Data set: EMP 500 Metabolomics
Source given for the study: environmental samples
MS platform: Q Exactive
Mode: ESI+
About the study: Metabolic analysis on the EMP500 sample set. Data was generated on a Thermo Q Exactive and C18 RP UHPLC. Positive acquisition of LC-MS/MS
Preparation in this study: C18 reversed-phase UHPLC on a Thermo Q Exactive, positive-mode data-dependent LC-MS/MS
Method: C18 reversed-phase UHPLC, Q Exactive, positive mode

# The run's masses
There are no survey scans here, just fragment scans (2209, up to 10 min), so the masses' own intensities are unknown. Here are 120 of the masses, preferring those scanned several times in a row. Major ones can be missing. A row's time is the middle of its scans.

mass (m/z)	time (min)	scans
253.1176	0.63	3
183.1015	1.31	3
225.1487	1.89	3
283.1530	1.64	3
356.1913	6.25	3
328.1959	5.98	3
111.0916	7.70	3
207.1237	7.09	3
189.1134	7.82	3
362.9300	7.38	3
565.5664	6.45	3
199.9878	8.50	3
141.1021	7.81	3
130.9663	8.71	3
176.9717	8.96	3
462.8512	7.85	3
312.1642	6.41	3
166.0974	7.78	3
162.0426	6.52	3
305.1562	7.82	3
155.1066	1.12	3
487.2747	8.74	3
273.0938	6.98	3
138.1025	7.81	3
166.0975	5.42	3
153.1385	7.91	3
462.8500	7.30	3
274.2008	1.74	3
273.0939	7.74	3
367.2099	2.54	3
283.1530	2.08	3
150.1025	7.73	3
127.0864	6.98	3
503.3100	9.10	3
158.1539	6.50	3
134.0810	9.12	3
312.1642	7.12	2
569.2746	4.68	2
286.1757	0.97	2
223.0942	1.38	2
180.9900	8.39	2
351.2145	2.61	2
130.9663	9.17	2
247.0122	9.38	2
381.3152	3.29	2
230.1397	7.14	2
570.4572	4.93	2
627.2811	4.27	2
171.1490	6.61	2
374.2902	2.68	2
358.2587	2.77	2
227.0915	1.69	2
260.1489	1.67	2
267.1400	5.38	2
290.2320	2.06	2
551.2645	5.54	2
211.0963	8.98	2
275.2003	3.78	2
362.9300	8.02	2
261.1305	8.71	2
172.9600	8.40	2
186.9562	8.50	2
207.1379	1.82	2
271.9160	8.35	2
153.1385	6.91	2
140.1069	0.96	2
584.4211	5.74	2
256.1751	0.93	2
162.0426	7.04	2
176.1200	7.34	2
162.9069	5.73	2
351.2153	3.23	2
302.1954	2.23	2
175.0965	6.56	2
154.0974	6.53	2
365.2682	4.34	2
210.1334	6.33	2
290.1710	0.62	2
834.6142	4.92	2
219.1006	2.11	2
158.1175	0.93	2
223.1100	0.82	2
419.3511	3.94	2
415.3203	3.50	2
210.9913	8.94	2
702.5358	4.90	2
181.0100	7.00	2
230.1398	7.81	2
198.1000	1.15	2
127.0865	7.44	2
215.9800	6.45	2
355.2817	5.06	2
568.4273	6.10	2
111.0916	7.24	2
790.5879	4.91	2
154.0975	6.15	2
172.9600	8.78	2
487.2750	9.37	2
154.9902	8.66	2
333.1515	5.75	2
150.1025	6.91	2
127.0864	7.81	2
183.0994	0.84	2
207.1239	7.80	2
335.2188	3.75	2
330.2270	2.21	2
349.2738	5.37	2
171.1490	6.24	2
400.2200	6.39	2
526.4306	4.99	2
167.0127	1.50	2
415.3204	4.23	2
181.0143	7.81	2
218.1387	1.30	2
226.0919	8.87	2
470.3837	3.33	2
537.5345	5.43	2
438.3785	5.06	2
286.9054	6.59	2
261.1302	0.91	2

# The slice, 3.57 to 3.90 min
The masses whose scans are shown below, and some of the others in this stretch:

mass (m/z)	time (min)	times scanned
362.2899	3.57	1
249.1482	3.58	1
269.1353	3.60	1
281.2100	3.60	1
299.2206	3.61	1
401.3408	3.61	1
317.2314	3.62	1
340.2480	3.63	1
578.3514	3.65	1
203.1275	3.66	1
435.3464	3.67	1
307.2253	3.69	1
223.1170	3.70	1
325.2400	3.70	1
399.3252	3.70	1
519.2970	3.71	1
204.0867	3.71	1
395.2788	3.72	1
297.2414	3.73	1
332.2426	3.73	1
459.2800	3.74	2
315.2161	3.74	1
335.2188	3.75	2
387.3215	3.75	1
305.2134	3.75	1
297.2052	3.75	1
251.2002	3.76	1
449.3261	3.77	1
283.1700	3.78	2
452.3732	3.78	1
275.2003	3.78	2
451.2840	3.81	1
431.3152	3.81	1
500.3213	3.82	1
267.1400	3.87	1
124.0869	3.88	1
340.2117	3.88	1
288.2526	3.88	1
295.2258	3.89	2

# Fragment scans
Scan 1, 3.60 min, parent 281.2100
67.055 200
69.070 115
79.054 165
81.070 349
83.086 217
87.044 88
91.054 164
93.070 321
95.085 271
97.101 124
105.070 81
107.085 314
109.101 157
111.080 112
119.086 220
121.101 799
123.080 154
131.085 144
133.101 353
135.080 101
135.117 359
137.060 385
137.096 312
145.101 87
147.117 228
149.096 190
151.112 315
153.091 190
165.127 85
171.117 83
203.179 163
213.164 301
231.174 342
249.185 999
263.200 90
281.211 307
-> The ion is C17H29O3+. Confidence 1.00.
Fragment ions:
- 281.211: C17H29O3+ (precursor)
- 263.200: C17H27O2+ (H2O lost)
- 249.185: C16H25O2+ (CH4O lost)
- 231.174: C16H23O+
- 213.164: C16H21+
- 203.179: C15H23+ (C2H6O3 lost)
- 165.127: C11H17O+
- 153.091: C9H13O2+
- 151.112: C10H15O+
- 149.096: C10H13O+
- 147.117: C11H15+
- 145.101: C11H13+
- 137.096: C9H13O+
- 137.060: C8H9O2+
- 135.117: C10H15+
- 135.080: C9H11O+
- 133.101: C10H13+
- 131.085: C10H11+
- 123.080: C8H11O+
- 121.101: C9H13+
- 119.086: C9H11+
- 111.080: C7H11O+
- 109.101: C8H13+
- 107.085: C8H11+
- 105.070: C8H9+
- 97.101: C7H13+
- 95.085: C7H11+
- 93.070: C7H9+
- 91.054: C7H7+
- 87.044: C4H7O2+
- 83.086: C6H11+
- 81.070: C6H9+
- 79.054: C6H7+
- 69.070: C5H9+
- 67.055: C5H7+

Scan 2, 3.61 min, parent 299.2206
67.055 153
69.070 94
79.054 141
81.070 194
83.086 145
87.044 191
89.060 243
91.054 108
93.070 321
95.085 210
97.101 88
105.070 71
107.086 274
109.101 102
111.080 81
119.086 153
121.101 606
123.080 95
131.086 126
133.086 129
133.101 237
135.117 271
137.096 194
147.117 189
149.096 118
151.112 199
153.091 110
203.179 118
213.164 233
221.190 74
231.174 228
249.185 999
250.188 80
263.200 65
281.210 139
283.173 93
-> The ion is C17H31O4+. Confidence 1.00.
Fragment ions:
- 281.210: C17H29O3+ (H2O lost)
- 263.200: C17H27O2+ (2 H2O lost)
- 249.185: C16H25O2+
- 231.174: C16H23O+
- 221.190: C15H25O+ (C2H6O3 lost)
- 213.164: C16H21+
- 203.179: C15H23+
- 153.091: C9H13O2+
- 151.112: C10H15O+
- 149.096: C10H13O+
- 147.117: C11H15+
- 137.096: C9H13O+
- 135.117: C10H15+
- 133.101: C10H13+
- 131.086: C10H11+
- 123.080: C8H11O+
- 121.101: C9H13+
- 119.086: C9H11+
- 111.080: C7H11O+
- 109.101: C8H13+
- 107.086: C8H11+
- 105.070: C8H9+
- 97.101: C7H13+
- 95.085: C7H11+
- 93.070: C7H9+
- 91.054: C7H7+
- 87.044: C4H7O2+
- 83.086: C6H11+
- 81.070: C6H9+
- 79.054: C6H7+
- 69.070: C5H9+
- 67.055: C5H7+

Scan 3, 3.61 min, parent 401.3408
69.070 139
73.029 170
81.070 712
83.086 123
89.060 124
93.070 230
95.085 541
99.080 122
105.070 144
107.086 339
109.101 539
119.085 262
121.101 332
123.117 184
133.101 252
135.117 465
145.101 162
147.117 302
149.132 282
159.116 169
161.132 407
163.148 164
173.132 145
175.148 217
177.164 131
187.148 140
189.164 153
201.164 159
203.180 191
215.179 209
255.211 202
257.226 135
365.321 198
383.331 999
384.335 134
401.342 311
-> The ion is C27H45O2+. Confidence 1.00.
Candidates for C27H44O2 [M+H]+, with the chance of each:
- CC(CCCC1(O)CC1)C1CCC2C3CC=C4CC(O)CCC4(C)C3CCC12C: 0.06
- CC(CCC1OC1(C)C)C1CCC2C3C=CC4CC(O)CCC4(C)C3CCC12C: 0.06
- CC(CCC(O)C1CC1)C1CCC2C3CC=C4CC(O)CCC4(C)C3CCC12C: 0.05
- 24-oxocholest-25-en-3beta-ol, C=C(C)C(=O)CCC(C)C1CCC2C3CCC4CC(O)CCC4(C)C3CCC12C: 0.04
- CC(=CO)CCCC(C)C1CCC2C3CC=C4CC(O)CCC4(C)C3CCC12C (in silico): 0.04
- not listed: 0.75
Fragment ions:
- 401.342: C27H45O2+ (precursor)
- 383.331: C27H43O+ (H2O lost)
- 365.321: C27H41+ (2 H2O lost)
- 257.226: C19H29+
- 255.211: C19H27+
- 215.179: C16H23+
- 203.180: C15H23+
- 201.164: C15H21+
- 189.164: C14H21+
- 187.148: C14H19+
- 177.164: C13H21+
- 175.148: C13H19+
- 173.132: C13H17+
- 163.148: C12H19+
- 161.132: C12H17+
- 159.116: C12H15+
- 149.132: C11H17+
- 147.117: C11H15+
- 145.101: C11H13+
- 135.117: C10H15+
- 133.101: C10H13+
- 123.117: C9H15+
- 121.101: C9H13+
- 119.085: C9H11+
- 109.101: C8H13+
- 107.086: C8H11+
- 105.070: C8H9+
- 99.080: C6H11O+
- 95.085: C7H11+
- 93.070: C7H9+
- 83.086: C6H11+
- 81.070: C6H9+
- 73.029: C3H5O2+
- 69.070: C5H9+

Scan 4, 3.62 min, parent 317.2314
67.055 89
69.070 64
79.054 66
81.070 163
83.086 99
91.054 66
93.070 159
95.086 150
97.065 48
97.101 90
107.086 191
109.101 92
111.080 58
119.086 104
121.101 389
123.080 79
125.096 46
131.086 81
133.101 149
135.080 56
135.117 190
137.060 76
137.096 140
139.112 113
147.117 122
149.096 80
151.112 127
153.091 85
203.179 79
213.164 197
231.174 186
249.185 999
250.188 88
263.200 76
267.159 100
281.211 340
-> Likely formula C17H32O5 ([M+H]+, ion C17H33O5+). Confidence 0.98.
Fragment ions:
- 281.211: C17H29O3+ (2 H2O lost)
- 263.200: C17H27O2+ (3 H2O lost)
- 249.185: C16H25O2+
- 231.174: C16H23O+
- 213.164: C16H21+
- 203.179: C15H23+
- 153.091: C9H13O2+
- 151.112: C10H15O+
- 149.096: C10H13O+
- 147.117: C11H15+
- 139.112: C9H15O+
- 137.096: C9H13O+
- 137.060: C8H9O2+
- 135.117: C10H15+
- 135.080: C9H11O+
- 133.101: C10H13+
- 131.086: C10H11+
- 125.096: C8H13O+
- 123.080: C8H11O+
- 121.101: C9H13+
- 119.086: C9H11+
- 111.080: C7H11O+
- 109.101: C8H13+
- 107.086: C8H11+
- 97.101: C7H13+
- 97.065: C6H9O+
- 95.086: C7H11+
- 93.070: C7H9+
- 91.054: C7H7+
- 83.086: C6H11+
- 81.070: C6H9+
- 79.054: C6H7+
- 69.070: C5H9+
- 67.055: C5H7+

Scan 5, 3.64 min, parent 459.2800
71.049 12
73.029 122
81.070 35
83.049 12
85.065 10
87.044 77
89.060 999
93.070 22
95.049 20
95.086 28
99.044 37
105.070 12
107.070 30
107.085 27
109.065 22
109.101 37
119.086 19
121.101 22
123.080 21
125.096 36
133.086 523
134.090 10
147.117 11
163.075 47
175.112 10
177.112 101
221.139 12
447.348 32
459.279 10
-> Tentatively decaethylene glycol, OCCOCCOCCOCCOCCOCCOCCOCCOCCOCCO (C20H42O11, [M+H]+). Confidence 0.65. Likely class: Organooxygen compounds.
Candidates for C20H42O11 [M+H]+, with the chance of each:
- decaethylene glycol, OCCOCCOCCOCCOCCOCCOCCOCCOCCOCCO: 0.65
- not listed: 0.35
Fragment ions:
- 459.279: C20H43O11+ (precursor)
- 177.112: C8H17O4+
- 163.075: C10H11O2+
- 133.086: C6H13O3+
- 89.060: C4H9O2+
- 87.044: C4H7O2+
- 73.029: C3H5O2+

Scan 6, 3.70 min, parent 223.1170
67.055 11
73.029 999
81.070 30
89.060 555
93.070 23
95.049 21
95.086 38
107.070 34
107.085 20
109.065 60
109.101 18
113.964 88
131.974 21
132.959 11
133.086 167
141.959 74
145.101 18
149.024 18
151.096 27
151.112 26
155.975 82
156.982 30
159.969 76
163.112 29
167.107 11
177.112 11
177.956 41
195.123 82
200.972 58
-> Likely formula C9H18O6 ([M+H]+, ion C9H19O6+). Confidence 0.93. Likely class: Carboxylic acids and derivatives.
Candidates for C9H18O6 [M+H]+, with the chance of each:
- 2-[2-[2-(2-hydroxyethoxy)ethoxy]ethoxy]ethyl formate, O=COCCOCCOCCOCCO: 0.62
- not listed: 0.38
Fragment ions:
- 195.123: C8H19O5+ (CO lost)
- 133.086: C6H13O3+ (C3H6O3 lost)
- 109.065: C7H9O+
- 89.060: C4H9O2+
- 73.029: C3H5O2+

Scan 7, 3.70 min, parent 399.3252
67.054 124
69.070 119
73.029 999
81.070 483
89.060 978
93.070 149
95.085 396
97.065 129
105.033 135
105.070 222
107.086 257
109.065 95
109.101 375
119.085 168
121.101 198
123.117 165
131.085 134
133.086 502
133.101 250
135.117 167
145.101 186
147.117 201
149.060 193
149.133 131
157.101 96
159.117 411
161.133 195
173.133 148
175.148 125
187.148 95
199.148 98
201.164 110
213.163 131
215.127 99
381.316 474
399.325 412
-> The ion is C27H43O2+. Confidence 1.00. Likely class: Steroids and steroid derivatives.
Fragment ions:
- 399.325: C27H43O2+ (precursor)
- 381.316: C27H41O+ (H2O lost)
- 213.163: C16H21+
- 201.164: C15H21+
- 199.148: C15H19+
- 187.148: C14H19+
- 175.148: C13H19+
- 173.133: C13H17+
- 161.133: C12H17+
- 159.117: C12H15+
- 157.101: C12H13+
- 149.133: C11H17+
- 149.060: C9H9O2+
- 147.117: C11H15+
- 145.101: C11H13+
- 135.117: C10H15+
- 133.101: C10H13+
- 131.085: C10H11+
- 123.117: C9H15+
- 121.101: C9H13+
- 119.085: C9H11+
- 109.101: C8H13+
- 109.065: C7H9O+
- 107.086: C8H11+
- 105.070: C8H9+
- 105.033: C7H5O+
- 97.065: C6H9O+
- 95.085: C7H11+
- 93.070: C7H9+
- 81.070: C6H9+
- 73.029: C3H5O2+
- 69.070: C5H9+
- 67.054: C5H7+

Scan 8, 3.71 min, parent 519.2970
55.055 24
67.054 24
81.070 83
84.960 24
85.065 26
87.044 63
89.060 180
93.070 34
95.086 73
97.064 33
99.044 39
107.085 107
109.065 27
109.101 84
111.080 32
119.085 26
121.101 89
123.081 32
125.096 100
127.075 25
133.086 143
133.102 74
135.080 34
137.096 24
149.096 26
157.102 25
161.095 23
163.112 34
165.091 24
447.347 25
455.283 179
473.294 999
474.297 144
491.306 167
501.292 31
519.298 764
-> Tentative formulas, best first: C26H47O8S+, score 0.42. Mass differences fit CH2O2 to 473.294, CH2O2 + H2O to 455.283. Fragments with one fitting formula: 133.102 C10H13+, 133.086 C6H13O3+, 125.096 C8H13O+, 121.101 C9H13+, 109.101 C8H13+, 107.085 C8H11+, 95.086 C7H11+, 89.060 C4H9O2+, 87.044 C4H7O2+, 81.070 C6H9+.

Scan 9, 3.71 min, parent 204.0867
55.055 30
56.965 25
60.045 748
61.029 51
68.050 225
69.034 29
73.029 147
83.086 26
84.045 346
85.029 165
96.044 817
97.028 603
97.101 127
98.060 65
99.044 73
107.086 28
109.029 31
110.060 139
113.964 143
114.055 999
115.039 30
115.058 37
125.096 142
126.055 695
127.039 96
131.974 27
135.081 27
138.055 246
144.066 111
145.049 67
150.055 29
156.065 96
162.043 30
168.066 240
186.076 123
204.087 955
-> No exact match. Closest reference: Glucosamine, NC1C(O)OC(CO)C(O)C1O ([M+H-H2O]+ 162.0761), shifted by +42.0106 (+C2H2O). That gives C8H14NO5+. The formula is firmer than the structure.
Fragment ions:
- 204.087: C8H14NO5+ (precursor)
- 186.076: C8H12NO4+ (H2O lost)
- 168.066: C8H10NO3+ (2 H2O lost)
- 156.065: C7H10NO3+ (CH4O2 lost)
- 150.055: C8H8NO2+ (3 H2O lost)
- 145.049: C6H9O4+ (C2H5NO lost)
- 144.066: C6H10NO3+ (C2H4O2 lost)
- 138.055: C7H8NO2+
- 127.039: C6H7O3+ (C2H7NO2 lost)
- 126.055: C6H8NO2+ (C2H6O3 lost)
- 115.039: C5H7O3+ (C3H7NO2 lost)
- 114.055: C5H8NO2+ (C3H6O3 lost)
- 110.060: C6H8NO+ (C2H6O4 lost)
- 109.029: C6H5O2+
- 99.044: C5H7O2+
- 98.060: C5H8NO+
- 97.028: C5H5O2+
- 96.044: C5H6NO+
- 85.029: C4H5O2+
- 84.045: C4H6NO+
- 73.029: C3H5O2+
- 69.034: C4H5O+
- 68.050: C4H6N+
- 61.029: C2H5O2+
- 60.045: C2H6NO+

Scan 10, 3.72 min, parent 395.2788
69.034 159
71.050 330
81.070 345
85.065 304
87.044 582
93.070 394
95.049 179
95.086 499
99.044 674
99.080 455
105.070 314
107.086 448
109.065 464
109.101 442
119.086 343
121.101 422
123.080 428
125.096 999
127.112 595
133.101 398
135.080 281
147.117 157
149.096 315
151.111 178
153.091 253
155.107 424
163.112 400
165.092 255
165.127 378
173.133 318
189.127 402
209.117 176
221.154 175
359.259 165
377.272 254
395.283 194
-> The ion is C23H39O5+. Confidence 0.98.
Fragment ions:
- 395.283: C23H39O5+ (precursor)
- 359.259: C23H35O3+ (2 H2O lost)
- 221.154: C14H21O2+
- 209.117: C12H17O3+
- 189.127: C13H17O+
- 173.133: C13H17+
- 165.127: C11H17O+
- 163.112: C11H15O+
- 155.107: C9H15O2+
- 153.091: C9H13O2+
- 151.111: C10H15O+
- 149.096: C10H13O+
- 147.117: C11H15+
- 135.080: C9H11O+
- 133.101: C10H13+
- 127.112: C8H15O+
- 125.096: C8H13O+
- 123.080: C8H11O+
- 121.101: C9H13+
- 119.086: C9H11+
- 109.101: C8H13+
- 109.065: C7H9O+
- 107.086: C8H11+
- 105.070: C8H9+
- 99.080: C6H11O+
- 99.044: C5H7O2+
- 95.086: C7H11+
- 95.049: C6H7O+
- 93.070: C7H9+
- 87.044: C4H7O2+
- 85.065: C5H9O+
- 81.070: C6H9+
- 71.050: C4H7O+
- 69.034: C4H5O+

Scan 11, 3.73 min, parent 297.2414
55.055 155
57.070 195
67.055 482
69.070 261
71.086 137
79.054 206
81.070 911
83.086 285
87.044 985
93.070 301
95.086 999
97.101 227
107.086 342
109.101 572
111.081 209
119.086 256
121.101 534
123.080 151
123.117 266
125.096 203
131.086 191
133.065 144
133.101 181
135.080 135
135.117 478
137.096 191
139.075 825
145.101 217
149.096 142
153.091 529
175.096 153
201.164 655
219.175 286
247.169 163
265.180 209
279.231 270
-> The ion is C18H33O3+. Confidence 1.00.
Fragment ions:
- 279.231: C18H31O2+ (H2O lost)
- 219.175: C15H23O+
- 201.164: C15H21+
- 153.091: C9H13O2+
- 149.096: C10H13O+
- 145.101: C11H13+
- 139.075: C8H11O2+
- 137.096: C9H13O+
- 135.117: C10H15+
- 135.080: C9H11O+
- 133.101: C10H13+
- 133.065: C9H9O+
- 131.086: C10H11+
- 125.096: C8H13O+
- 123.117: C9H15+
- 123.080: C8H11O+
- 121.101: C9H13+
- 119.086: C9H11+
- 111.081: C7H11O+
- 109.101: C8H13+
- 107.086: C8H11+
- 97.101: C7H13+
- 95.086: C7H11+
- 93.070: C7H9+
- 87.044: C4H7O2+
- 83.086: C6H11+
- 81.070: C6H9+
- 79.054: C6H7+
- 71.086: C5H11+
- 69.070: C5H9+
- 67.055: C5H7+
- 57.070: C4H9+
- 55.055: C4H7+

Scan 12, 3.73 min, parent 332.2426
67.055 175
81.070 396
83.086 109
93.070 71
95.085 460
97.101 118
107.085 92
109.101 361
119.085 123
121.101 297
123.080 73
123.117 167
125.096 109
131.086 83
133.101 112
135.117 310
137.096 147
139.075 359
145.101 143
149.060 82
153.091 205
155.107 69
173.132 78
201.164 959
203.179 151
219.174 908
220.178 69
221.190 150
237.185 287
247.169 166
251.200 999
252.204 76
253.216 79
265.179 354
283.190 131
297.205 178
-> The ion is C17H34NO5+. Confidence 1.00.
Fragment ions:
- 297.205: C17H29O4+ (H2O + NH3 lost)
- 283.190: C16H27O4+
- 265.179: C16H25O3+
- 253.216: C16H29O2+ (CH5NO3 lost)
- 251.200: C16H27O2+
- 247.169: C16H23O2+
- 237.185: C15H25O2+
- 221.190: C15H25O+
- 219.174: C15H23O+
- 203.179: C15H23+
- 201.164: C15H21+
- 173.132: C13H17+
- 155.107: C9H15O2+
- 153.091: C9H13O2+
- 149.060: C9H9O2+
- 145.101: C11H13+
- 139.075: C8H11O2+
- 137.096: C9H13O+
- 135.117: C10H15+
- 133.101: C10H13+
- 131.086: C10H11+
- 125.096: C8H13O+
- 123.117: C9H15+
- 123.080: C8H11O+
- 121.101: C9H13+
- 119.085: C9H11+
- 109.101: C8H13+
- 107.085: C8H11+
- 97.101: C7H13+
- 95.085: C7H11+
- 93.070: C7H9+
- 83.086: C6H11+
- 81.070: C6H9+
- 67.055: C5H7+

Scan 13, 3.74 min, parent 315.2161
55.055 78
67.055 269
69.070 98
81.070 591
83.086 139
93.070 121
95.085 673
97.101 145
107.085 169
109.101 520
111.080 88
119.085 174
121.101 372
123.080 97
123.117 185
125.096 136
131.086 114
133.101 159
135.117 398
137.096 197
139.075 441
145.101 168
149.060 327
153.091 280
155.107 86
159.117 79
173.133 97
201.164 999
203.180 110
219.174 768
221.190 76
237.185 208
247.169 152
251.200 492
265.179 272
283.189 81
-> Likely formula C17H30O5 ([M+H]+, ion C17H31O5+). Confidence 0.97.
Fragment ions:
- 283.189: C16H27O4+ (CH4O lost)
- 265.179: C16H25O3+
- 251.200: C16H27O2+ (CH2O2 + H2O lost)
- 247.169: C16H23O2+
- 237.185: C15H25O2+ (C2H6O3 lost)
- 221.190: C15H25O+ (C2H6O4 lost)
- 219.174: C15H23O+
- 203.180: C15H23+
- 201.164: C15H21+
- 173.133: C13H17+
- 159.117: C12H15+
- 155.107: C9H15O2+
- 153.091: C9H13O2+
- 149.060: C9H9O2+
- 145.101: C11H13+
- 139.075: C8H11O2+
- 137.096: C9H13O+
- 135.117: C10H15+
- 133.101: C10H13+
- 131.086: C10H11+
- 125.096: C8H13O+
- 123.117: C9H15+
- 123.080: C8H11O+
- 121.101: C9H13+
- 119.085: C9H11+
- 111.080: C7H11O+
- 109.101: C8H13+
- 107.085: C8H11+
- 97.101: C7H13+
- 95.085: C7H11+
- 93.070: C7H9+
- 83.086: C6H11+
- 81.070: C6H9+
- 69.070: C5H9+
- 67.055: C5H7+
- 55.055: C4H7+

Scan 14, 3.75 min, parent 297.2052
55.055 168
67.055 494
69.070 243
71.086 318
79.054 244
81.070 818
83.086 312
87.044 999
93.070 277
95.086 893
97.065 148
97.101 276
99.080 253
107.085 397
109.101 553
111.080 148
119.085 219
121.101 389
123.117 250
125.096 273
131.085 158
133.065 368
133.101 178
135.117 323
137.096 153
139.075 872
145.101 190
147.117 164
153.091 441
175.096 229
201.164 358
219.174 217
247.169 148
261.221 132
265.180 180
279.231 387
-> The ion is C17H29O4+. Confidence 0.99.
Fragment ions:
- 265.180: C16H25O3+ (CH4O lost)
- 247.169: C16H23O2+
- 219.174: C15H23O+ (C2H6O3 lost)
- 201.164: C15H21+
- 175.096: C8H15O4+
- 153.091: C9H13O2+
- 147.117: C11H15+
- 145.101: C11H13+
- 139.075: C8H11O2+
- 137.096: C9H13O+
- 135.117: C10H15+
- 133.101: C10H13+
- 133.065: C9H9O+
- 131.085: C10H11+
- 125.096: C8H13O+
- 123.117: C9H15+
- 121.101: C9H13+
- 119.085: C9H11+
- 111.080: C7H11O+
- 109.101: C8H13+
- 107.085: C8H11+
- 99.080: C6H11O+
- 97.101: C7H13+
- 97.065: C6H9O+
- 95.086: C7H11+
- 93.070: C7H9+
- 87.044: C4H7O2+
- 83.086: C6H11+
- 81.070: C6H9+
- 79.054: C6H7+
- 71.086: C5H11+
- 69.070: C5H9+
- 67.055: C5H7+
- 55.055: C4H7+

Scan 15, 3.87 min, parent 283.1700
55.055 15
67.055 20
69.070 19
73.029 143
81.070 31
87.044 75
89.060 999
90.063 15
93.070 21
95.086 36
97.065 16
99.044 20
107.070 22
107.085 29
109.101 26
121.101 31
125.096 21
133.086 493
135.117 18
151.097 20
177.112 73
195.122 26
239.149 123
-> Fragments with one fitting formula: 133.086 C6H13O3+, 89.060 C4H9O2+, 87.044 C4H7O2+, 73.029 C3H5O2+.

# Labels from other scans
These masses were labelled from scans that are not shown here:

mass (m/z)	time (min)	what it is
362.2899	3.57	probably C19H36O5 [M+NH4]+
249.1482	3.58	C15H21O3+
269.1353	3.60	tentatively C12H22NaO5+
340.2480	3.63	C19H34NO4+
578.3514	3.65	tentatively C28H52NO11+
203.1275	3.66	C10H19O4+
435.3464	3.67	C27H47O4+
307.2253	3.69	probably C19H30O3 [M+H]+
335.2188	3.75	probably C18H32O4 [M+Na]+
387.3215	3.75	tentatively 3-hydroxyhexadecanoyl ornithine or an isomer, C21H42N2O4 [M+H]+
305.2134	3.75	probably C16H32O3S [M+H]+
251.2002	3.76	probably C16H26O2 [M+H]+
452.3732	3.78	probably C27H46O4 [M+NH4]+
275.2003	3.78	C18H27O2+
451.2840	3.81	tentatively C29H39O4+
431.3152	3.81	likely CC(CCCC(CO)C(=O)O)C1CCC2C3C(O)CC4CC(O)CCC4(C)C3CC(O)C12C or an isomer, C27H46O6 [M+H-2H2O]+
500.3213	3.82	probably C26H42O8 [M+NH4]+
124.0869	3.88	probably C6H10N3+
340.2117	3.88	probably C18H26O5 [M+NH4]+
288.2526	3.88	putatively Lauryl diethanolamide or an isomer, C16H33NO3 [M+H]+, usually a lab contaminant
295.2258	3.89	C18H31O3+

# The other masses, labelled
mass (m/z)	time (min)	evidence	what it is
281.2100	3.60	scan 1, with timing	probably [M+H-2H2O]+ of the molecule that gives 317.2314 (C17H32O5)
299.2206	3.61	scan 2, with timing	probably [M+H-H2O]+ of the molecule that gives 317.2314 (C17H32O5)
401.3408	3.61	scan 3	C27H45O2+
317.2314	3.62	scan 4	probably C17H32O5 [M+H]+
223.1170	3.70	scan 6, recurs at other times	probably C9H18O6 [M+H]+ (perhaps background, or a peak's tail)
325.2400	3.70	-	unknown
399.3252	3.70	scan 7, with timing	probably [M+H-2H2O]+ of the molecule that gives 452.3732 (C27H46O4)
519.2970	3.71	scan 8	unknown
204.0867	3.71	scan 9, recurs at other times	C8H14NO5+ (perhaps background, or a peak's tail)
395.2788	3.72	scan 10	C23H39O5+
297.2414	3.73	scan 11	C18H33O3+
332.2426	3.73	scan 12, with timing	probably [M+NH4]+ of the molecule that gives 315.2161 (C17H30O5)
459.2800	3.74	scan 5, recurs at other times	tentatively decaethylene glycol, C20H42O11 [M+H]+, usually a lab contaminant (perhaps background, or a peak's tail)
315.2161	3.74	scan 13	probably C17H30O5 [M+H]+
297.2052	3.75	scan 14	C17H29O4+
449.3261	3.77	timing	probably [M+H-H2O]+ of the molecule that gives 431.3152 (C27H46O6)
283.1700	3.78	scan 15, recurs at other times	unknown (perhaps background, or a peak's tail)
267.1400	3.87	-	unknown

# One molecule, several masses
- At 3.62 min, 3 masses probably come from one molecule, C17H32O5: 317.2314 [M+H]+, 299.2206 [M+H-H2O]+ and 281.2100 [M+H-2H2O]+.
- At 3.74 min, 2 masses probably come from one molecule, C17H30O5: 315.2161 [M+H]+ and 332.2426 [M+NH4]+.
- At 3.78 min, 2 masses probably come from one molecule, C27H46O4: 452.3732 [M+NH4]+ and 399.3252 [M+H-2H2O]+.
- At 3.81 min, 2 masses probably come from one molecule, likely CC(CCCC(CO)C(=O)O)C1CCC2C3C(O)CC4CC(O)CCC4(C)C3CC(O)C12C or an isomer (C27H46O6): 431.3152 [M+H-2H2O]+ and 449.3261 [M+H-H2O]+.